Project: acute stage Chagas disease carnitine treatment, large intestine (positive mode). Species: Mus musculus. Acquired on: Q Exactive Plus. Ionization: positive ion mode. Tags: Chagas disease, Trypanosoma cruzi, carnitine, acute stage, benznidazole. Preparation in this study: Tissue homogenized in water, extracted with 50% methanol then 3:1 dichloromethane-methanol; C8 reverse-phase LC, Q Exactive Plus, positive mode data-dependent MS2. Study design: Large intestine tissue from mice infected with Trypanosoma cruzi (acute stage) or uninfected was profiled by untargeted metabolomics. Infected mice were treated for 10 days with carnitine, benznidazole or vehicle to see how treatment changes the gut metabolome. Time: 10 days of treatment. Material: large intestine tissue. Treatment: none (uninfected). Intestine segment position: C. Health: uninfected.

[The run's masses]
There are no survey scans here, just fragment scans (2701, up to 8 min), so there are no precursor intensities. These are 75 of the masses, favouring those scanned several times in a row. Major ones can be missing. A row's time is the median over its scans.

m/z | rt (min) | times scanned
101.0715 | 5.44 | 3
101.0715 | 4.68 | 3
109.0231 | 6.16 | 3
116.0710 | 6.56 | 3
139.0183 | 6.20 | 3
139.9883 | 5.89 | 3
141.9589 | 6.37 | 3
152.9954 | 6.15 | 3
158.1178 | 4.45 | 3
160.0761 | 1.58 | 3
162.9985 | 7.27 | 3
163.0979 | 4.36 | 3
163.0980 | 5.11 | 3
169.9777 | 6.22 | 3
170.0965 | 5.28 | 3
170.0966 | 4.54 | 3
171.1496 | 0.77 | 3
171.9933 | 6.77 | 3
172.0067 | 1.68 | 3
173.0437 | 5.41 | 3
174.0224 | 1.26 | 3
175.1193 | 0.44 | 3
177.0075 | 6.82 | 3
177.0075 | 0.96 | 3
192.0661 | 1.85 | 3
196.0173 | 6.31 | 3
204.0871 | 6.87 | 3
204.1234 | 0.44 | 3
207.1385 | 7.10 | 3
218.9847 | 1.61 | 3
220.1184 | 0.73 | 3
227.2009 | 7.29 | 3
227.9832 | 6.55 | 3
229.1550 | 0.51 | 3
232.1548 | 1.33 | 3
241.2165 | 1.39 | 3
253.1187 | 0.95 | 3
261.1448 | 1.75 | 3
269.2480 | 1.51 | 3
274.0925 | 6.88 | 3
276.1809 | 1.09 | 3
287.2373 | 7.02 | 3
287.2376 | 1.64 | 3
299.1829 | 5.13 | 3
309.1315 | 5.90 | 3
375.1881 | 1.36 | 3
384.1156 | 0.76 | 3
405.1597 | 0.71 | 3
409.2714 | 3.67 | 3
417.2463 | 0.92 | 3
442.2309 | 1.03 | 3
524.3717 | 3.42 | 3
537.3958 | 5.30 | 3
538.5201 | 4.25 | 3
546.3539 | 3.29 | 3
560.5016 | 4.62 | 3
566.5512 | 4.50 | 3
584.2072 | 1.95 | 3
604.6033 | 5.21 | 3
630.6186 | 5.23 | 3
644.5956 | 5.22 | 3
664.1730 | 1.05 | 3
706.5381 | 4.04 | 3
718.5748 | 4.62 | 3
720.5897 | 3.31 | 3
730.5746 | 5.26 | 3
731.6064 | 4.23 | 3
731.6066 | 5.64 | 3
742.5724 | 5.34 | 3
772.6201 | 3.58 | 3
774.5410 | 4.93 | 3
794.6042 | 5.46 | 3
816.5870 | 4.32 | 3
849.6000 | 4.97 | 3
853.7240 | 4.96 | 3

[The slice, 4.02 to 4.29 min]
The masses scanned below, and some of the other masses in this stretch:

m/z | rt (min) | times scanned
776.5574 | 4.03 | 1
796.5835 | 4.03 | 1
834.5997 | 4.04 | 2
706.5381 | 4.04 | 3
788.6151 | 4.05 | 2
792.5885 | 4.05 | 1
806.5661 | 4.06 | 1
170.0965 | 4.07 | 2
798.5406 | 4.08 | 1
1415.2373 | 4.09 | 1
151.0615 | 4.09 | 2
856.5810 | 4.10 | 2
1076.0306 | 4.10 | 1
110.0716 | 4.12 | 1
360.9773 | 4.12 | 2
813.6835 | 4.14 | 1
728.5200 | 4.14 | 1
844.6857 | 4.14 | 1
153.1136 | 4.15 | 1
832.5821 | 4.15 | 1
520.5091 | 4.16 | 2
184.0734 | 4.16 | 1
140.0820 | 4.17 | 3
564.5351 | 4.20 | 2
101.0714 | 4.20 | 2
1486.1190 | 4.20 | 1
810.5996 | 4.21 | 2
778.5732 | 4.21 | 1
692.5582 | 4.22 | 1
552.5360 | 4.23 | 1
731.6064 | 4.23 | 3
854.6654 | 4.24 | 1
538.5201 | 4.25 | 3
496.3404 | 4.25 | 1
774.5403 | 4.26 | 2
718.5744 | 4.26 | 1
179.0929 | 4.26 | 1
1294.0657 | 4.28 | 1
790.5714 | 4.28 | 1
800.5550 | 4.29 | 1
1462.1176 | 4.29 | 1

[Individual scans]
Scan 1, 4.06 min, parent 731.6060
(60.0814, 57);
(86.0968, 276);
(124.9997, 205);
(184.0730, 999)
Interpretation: SM 36:1;O2, C41H83N2O6P, [M+H]+; sphingomyelin by its class-specific fragments. Sum composition; the individual chains are not resolved.
Annotated peaks:
  184.0730 = C5H15NO4P+
  124.9997 = C2H6O4P+
  86.0968 = C5H12N+
  60.0814 = C3H10N+

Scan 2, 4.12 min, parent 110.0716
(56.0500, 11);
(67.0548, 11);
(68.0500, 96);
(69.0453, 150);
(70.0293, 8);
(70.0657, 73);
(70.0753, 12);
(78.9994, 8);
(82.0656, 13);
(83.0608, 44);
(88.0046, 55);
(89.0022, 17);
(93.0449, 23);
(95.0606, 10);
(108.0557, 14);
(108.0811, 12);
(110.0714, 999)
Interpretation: Ion formula C5H8N3+; adduct and structure open.
Annotated peaks:
  110.0714 = C5H8N3+ precursor
  93.0449 = C5H5N2+ (NH3 lost)
  83.0608 = C4H7N2+ (HCN lost)
  70.0657 = C4H8N+ (CN2 lost)
  69.0453 = C3H5N2+ (C2H3N lost)
  68.0500 = C4H6N+ (CH2N2 lost)
  56.0500 = C3H6N+ (C2H2N2 lost)

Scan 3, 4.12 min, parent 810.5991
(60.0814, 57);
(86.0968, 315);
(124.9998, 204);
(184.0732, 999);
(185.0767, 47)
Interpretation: Ion C46H85NO8P+, likely [M+H]+ of C46H84NO8P; structure open. Class: Glycerophospholipids.
Annotated peaks:
  184.0732 = C5H15NO4P+
  124.9998 = C2H6O4P+
  86.0968 = C5H12N+
  60.0814 = C3H10N+

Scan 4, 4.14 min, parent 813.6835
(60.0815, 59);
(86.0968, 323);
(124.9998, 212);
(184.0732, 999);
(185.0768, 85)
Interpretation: Lipid SM 42:2;O2 (C47H93N2O6P, [M+H]+); chains and positions are not fixed.
Annotated peaks:
  184.0732 = C5H15NO4P+
  124.9998 = C2H6O4P+
  86.0968 = C5H12N+
  60.0815 = C3H10N+

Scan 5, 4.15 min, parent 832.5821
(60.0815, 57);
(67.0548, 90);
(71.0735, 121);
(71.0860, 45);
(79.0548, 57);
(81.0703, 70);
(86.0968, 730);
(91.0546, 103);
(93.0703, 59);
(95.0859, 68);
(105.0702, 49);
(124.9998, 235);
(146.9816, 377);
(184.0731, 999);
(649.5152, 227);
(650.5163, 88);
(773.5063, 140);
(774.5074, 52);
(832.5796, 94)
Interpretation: Ion formula probably C46H84NNaO8P+. Class: Glycerophospholipids.
Annotated peaks:
  832.5796 = C46H84NNaO8P+ precursor
  146.9816 = C2H5NaO4P+
  105.0702 = C8H9+
  95.0859 = C7H11+
  93.0703 = C7H9+
  91.0546 = C7H7+
  86.0968 = C5H12N+
  81.0703 = C6H9+
  79.0548 = C6H7+
  71.0860 = C5H11+
  67.0548 = C5H7+
  60.0815 = C3H10N+

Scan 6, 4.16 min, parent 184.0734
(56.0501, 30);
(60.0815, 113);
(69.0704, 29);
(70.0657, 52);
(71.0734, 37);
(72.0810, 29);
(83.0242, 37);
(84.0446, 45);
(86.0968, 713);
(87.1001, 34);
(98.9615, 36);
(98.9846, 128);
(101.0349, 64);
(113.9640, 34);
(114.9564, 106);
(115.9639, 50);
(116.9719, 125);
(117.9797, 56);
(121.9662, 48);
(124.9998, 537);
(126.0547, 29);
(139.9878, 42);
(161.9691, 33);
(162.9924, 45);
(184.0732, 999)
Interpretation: Ion formula C5H15NO4P+; adduct and structure open. May be an in-source fragment.
Annotated peaks:
  184.0732 = C5H15NO4P+ precursor
  124.9998 = C2H6O4P+ (C3H9N lost)
  98.9846 = H4O4P+ (C5H11N lost)
  86.0968 = C5H12N+ (H3PO4 lost)
  84.0446 = C4H6NO+
  72.0810 = C4H10N+
  70.0657 = C4H8N+
  69.0704 = C5H9+
  60.0815 = C3H10N+
  56.0501 = C3H6N+

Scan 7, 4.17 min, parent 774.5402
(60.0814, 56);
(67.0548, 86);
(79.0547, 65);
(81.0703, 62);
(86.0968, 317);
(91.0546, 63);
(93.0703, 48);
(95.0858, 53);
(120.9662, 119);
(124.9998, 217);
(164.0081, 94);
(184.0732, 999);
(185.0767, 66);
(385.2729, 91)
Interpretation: Ion formula probably C45H77NO7P+. This scan alone may not settle the call.
Annotated peaks:
  184.0732 = C5H15NO4P+
  124.9998 = C2H6O4P+
  95.0858 = C7H11+
  93.0703 = C7H9+
  91.0546 = C7H7+
  86.0968 = C5H12N+
  81.0703 = C6H9+
  79.0547 = C6H7+
  67.0548 = C5H7+
  60.0814 = C3H10N+

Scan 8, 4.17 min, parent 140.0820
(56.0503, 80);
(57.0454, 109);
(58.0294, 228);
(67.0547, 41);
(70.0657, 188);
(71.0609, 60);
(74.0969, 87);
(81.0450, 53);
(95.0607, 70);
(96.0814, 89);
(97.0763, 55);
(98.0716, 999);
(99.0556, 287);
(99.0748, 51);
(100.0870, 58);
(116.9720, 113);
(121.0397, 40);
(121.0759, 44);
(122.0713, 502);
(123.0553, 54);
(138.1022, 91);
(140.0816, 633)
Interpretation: Ion C6H10N3O+, likely [M+H]+ of C6H9N3O; structure open.
Annotated peaks:
  140.0816 = C6H10N3O+ precursor
  123.0553 = C6H7N2O+ (NH3 lost)
  122.0713 = C6H8N3+ (H2O lost)
  99.0556 = C4H7N2O+ (C2H3N lost)
  98.0716 = C4H8N3+ (C2H2O lost)
  97.0763 = C5H9N2+ (HNCO lost)
  95.0607 = C5H7N2+ (CH3NO lost)
  81.0450 = C4H5N2+ (C2H5NO lost)
  71.0609 = C3H7N2+ (C3H3NO lost)
  70.0657 = C4H8N+ (C2H2N2O lost)
  67.0547 = C5H7+ (CH3N3O lost)
  58.0294 = C2H4NO+ (C4H6N2 lost)
  57.0454 = C2H5N2+ (C4H5NO lost)
  56.0503 = C3H6N+ (C3H4N2O lost)

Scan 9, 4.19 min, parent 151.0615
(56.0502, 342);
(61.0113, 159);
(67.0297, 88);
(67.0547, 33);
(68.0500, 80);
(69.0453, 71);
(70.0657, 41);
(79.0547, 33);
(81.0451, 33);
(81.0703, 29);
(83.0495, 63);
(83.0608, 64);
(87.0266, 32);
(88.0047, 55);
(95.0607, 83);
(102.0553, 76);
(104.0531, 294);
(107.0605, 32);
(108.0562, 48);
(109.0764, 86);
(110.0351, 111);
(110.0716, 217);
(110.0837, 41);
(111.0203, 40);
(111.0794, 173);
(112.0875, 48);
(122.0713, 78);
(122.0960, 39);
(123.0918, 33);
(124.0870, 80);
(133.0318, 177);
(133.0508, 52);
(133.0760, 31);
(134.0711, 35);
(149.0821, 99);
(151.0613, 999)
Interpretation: Ion formula probably C6H7N4O+.

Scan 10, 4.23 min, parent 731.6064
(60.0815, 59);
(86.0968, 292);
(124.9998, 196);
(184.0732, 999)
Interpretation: [M+H]+ of SM 36:1;O2, C41H83N2O6P (rule-based lipid annotation). Sum composition; the individual chains are not resolved.
Annotated peaks:
  184.0732 = C5H15NO4P+
  124.9998 = C2H6O4P+
  86.0968 = C5H12N+
  60.0815 = C3H10N+

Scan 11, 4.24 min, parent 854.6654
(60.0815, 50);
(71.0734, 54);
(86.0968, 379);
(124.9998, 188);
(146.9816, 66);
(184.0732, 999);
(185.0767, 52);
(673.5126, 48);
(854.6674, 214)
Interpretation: Ion formula probably C49H93NO8P+.
Annotated peaks:
  854.6674 = C49H93NO8P+ precursor
  184.0732 = C5H15NO4P+
  124.9998 = C2H6O4P+
  86.0968 = C5H12N+
  60.0815 = C3H10N+

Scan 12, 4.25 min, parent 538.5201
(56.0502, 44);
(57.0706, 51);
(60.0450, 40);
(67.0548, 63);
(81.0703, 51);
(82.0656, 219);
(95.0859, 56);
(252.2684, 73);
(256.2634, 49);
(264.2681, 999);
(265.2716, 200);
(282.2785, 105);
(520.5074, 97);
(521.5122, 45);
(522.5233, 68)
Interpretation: Level 3: Cer 18:1;O2/16:0 | C34H67NO3 | [M+H]+. Double-bond positions are not determined.
Annotated peaks:
  520.5074 = C34H66NO2+ (H2O lost)
  282.2785 = C18H36NO+
  264.2681 = C18H34N+
  256.2634 = C16H34NO+
  252.2684 = C17H34N+
  95.0859 = C7H11+
  82.0656 = C5H8N+
  81.0703 = C6H9+
  67.0548 = C5H7+
  60.0450 = C2H6NO+
  57.0706 = C4H9+
  56.0502 = C3H6N+

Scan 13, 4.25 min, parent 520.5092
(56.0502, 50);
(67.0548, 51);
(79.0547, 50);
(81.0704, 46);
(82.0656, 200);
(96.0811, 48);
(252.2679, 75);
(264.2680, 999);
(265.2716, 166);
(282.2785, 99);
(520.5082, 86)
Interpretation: ceramide; Cer 18:1;O2/16:0; C34H67NO3; [M+H-H2O]+. Double-bond positions are not determined.
Annotated peaks:
  520.5082 = C34H66NO2+ precursor
  282.2785 = C18H36NO+
  264.2680 = C18H34N+
  252.2679 = C17H34N+
  96.0811 = C6H10N+
  82.0656 = C5H8N+
  81.0704 = C6H9+
  79.0547 = C6H7+
  67.0548 = C5H7+
  56.0502 = C3H6N+

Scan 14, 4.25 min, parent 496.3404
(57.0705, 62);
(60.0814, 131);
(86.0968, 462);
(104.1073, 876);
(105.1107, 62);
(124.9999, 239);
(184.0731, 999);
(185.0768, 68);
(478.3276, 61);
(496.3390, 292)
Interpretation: Level 3: LPC 16:0 | C24H50NO7P | [M+H]+.
Annotated peaks:
  496.3390 = C24H51NO7P+ precursor
  184.0731 = C5H15NO4P+
  124.9999 = C2H6O4P+
  104.1073 = C5H14NO+
  86.0968 = C5H12N+
  60.0814 = C3H10N+
  57.0705 = C4H9+

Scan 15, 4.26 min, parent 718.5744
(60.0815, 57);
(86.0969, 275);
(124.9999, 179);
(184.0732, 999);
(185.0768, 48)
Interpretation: Lipid: PC O-32:1 (C40H80NO7P, [M+H]+). Only the total of carbons and double bonds is known.
Annotated peaks:
  184.0732 = C5H15NO4P+
  124.9999 = C2H6O4P+
  86.0969 = C5H12N+
  60.0815 = C3H10N+

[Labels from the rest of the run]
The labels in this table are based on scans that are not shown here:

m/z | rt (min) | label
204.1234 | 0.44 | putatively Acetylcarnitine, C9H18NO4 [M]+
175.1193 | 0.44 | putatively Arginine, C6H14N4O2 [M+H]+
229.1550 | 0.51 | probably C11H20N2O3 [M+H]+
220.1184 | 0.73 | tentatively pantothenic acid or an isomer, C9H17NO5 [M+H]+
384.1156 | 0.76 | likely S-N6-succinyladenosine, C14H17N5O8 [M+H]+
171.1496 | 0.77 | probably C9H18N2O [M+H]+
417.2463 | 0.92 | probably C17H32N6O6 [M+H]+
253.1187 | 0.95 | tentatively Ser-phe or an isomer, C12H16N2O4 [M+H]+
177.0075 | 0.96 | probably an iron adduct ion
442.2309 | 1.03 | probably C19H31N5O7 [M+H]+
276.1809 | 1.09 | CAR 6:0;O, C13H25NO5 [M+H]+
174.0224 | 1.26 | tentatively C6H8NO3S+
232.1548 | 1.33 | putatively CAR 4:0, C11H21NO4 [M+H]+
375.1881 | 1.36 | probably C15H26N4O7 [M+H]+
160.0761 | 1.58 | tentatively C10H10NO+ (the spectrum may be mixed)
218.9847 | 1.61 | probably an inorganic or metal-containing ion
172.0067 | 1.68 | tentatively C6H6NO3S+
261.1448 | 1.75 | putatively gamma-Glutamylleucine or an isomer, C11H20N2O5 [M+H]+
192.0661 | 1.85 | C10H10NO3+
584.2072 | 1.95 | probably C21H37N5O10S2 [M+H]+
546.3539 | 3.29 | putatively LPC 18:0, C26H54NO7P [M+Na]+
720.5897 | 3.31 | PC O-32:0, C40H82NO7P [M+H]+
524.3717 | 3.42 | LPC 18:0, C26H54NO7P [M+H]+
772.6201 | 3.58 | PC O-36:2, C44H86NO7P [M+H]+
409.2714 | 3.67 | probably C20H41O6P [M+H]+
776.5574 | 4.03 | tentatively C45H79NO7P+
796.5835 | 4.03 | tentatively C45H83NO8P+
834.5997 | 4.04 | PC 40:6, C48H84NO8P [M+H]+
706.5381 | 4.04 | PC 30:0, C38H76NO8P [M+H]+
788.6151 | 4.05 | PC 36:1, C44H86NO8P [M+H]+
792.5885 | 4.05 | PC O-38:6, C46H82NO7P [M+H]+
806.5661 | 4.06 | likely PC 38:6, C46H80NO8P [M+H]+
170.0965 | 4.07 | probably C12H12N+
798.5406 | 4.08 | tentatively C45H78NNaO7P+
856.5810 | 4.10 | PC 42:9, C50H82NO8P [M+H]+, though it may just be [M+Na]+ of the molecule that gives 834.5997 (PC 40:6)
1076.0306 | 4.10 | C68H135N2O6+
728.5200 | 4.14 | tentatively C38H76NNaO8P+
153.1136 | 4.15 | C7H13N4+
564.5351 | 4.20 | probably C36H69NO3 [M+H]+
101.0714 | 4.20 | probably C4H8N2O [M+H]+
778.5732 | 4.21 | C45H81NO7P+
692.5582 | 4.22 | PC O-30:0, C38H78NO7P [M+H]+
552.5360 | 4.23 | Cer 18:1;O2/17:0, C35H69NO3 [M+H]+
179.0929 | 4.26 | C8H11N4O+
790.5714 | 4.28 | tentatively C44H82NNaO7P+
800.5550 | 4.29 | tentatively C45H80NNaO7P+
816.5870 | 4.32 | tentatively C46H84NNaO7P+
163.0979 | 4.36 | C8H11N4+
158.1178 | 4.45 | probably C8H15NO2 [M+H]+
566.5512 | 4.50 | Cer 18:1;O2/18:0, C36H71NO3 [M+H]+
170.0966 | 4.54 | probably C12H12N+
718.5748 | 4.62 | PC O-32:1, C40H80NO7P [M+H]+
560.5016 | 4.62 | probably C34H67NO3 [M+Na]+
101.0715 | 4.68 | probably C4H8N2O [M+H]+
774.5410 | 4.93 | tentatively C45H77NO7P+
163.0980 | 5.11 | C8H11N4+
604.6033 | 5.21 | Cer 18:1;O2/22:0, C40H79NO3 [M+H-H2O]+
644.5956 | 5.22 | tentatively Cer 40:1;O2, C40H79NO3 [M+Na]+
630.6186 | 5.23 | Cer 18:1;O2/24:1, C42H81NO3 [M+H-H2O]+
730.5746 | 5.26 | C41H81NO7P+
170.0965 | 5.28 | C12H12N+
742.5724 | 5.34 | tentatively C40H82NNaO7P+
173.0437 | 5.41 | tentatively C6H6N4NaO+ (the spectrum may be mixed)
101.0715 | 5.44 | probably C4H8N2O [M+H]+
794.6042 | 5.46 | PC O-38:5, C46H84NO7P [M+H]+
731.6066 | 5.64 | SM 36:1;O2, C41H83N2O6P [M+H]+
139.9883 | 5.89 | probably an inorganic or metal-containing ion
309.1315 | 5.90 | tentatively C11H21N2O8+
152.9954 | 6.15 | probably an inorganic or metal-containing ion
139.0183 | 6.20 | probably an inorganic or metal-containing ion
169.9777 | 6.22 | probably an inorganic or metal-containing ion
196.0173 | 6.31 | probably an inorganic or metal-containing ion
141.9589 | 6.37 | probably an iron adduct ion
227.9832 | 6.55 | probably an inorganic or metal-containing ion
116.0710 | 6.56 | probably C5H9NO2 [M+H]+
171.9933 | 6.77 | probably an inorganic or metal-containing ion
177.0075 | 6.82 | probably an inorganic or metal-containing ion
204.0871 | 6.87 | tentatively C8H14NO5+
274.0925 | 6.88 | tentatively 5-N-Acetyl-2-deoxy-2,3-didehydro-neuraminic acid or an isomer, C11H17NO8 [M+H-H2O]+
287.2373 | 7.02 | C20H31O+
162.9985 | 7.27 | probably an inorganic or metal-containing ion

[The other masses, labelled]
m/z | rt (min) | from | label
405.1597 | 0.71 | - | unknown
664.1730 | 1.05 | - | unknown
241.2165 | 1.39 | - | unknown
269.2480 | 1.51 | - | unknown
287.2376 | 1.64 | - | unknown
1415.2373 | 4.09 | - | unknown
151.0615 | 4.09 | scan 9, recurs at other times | tentatively C6H7N4O+ (perhaps background, or a peak's tail)
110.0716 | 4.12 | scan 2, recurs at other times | C5H8N3+ (perhaps background, or a peak's tail)
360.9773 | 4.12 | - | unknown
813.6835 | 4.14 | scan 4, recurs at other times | SM 42:2;O2, C47H93N2O6P [M+H]+ (perhaps background, or a peak's tail)
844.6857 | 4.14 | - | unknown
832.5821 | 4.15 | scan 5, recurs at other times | tentatively C46H84NNaO8P+ (perhaps background, or a peak's tail)
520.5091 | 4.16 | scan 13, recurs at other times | Cer 18:1;O2/16:0, C34H67NO3 [M+H-H2O]+ (perhaps background, or a peak's tail)
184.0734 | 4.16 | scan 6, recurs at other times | C5H15NO4P+ (perhaps background, or a peak's tail)
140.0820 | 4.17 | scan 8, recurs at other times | probably C6H9N3O [M+H]+ (perhaps background, or a peak's tail)
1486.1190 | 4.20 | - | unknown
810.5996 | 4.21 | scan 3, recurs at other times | probably C46H84NO8P [M+H]+ (perhaps background, or a peak's tail)
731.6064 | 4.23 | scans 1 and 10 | SM 36:1;O2, C41H83N2O6P [M+H]+
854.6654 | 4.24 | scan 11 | tentatively C49H93NO8P+
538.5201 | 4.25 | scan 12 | Cer 18:1;O2/16:0, C34H67NO3 [M+H]+
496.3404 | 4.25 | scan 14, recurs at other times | LPC 16:0, C24H50NO7P [M+H]+ (perhaps background, or a peak's tail)
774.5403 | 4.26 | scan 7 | tentatively C45H77NO7P+
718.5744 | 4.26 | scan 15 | PC O-32:1, C40H80NO7P [M+H]+
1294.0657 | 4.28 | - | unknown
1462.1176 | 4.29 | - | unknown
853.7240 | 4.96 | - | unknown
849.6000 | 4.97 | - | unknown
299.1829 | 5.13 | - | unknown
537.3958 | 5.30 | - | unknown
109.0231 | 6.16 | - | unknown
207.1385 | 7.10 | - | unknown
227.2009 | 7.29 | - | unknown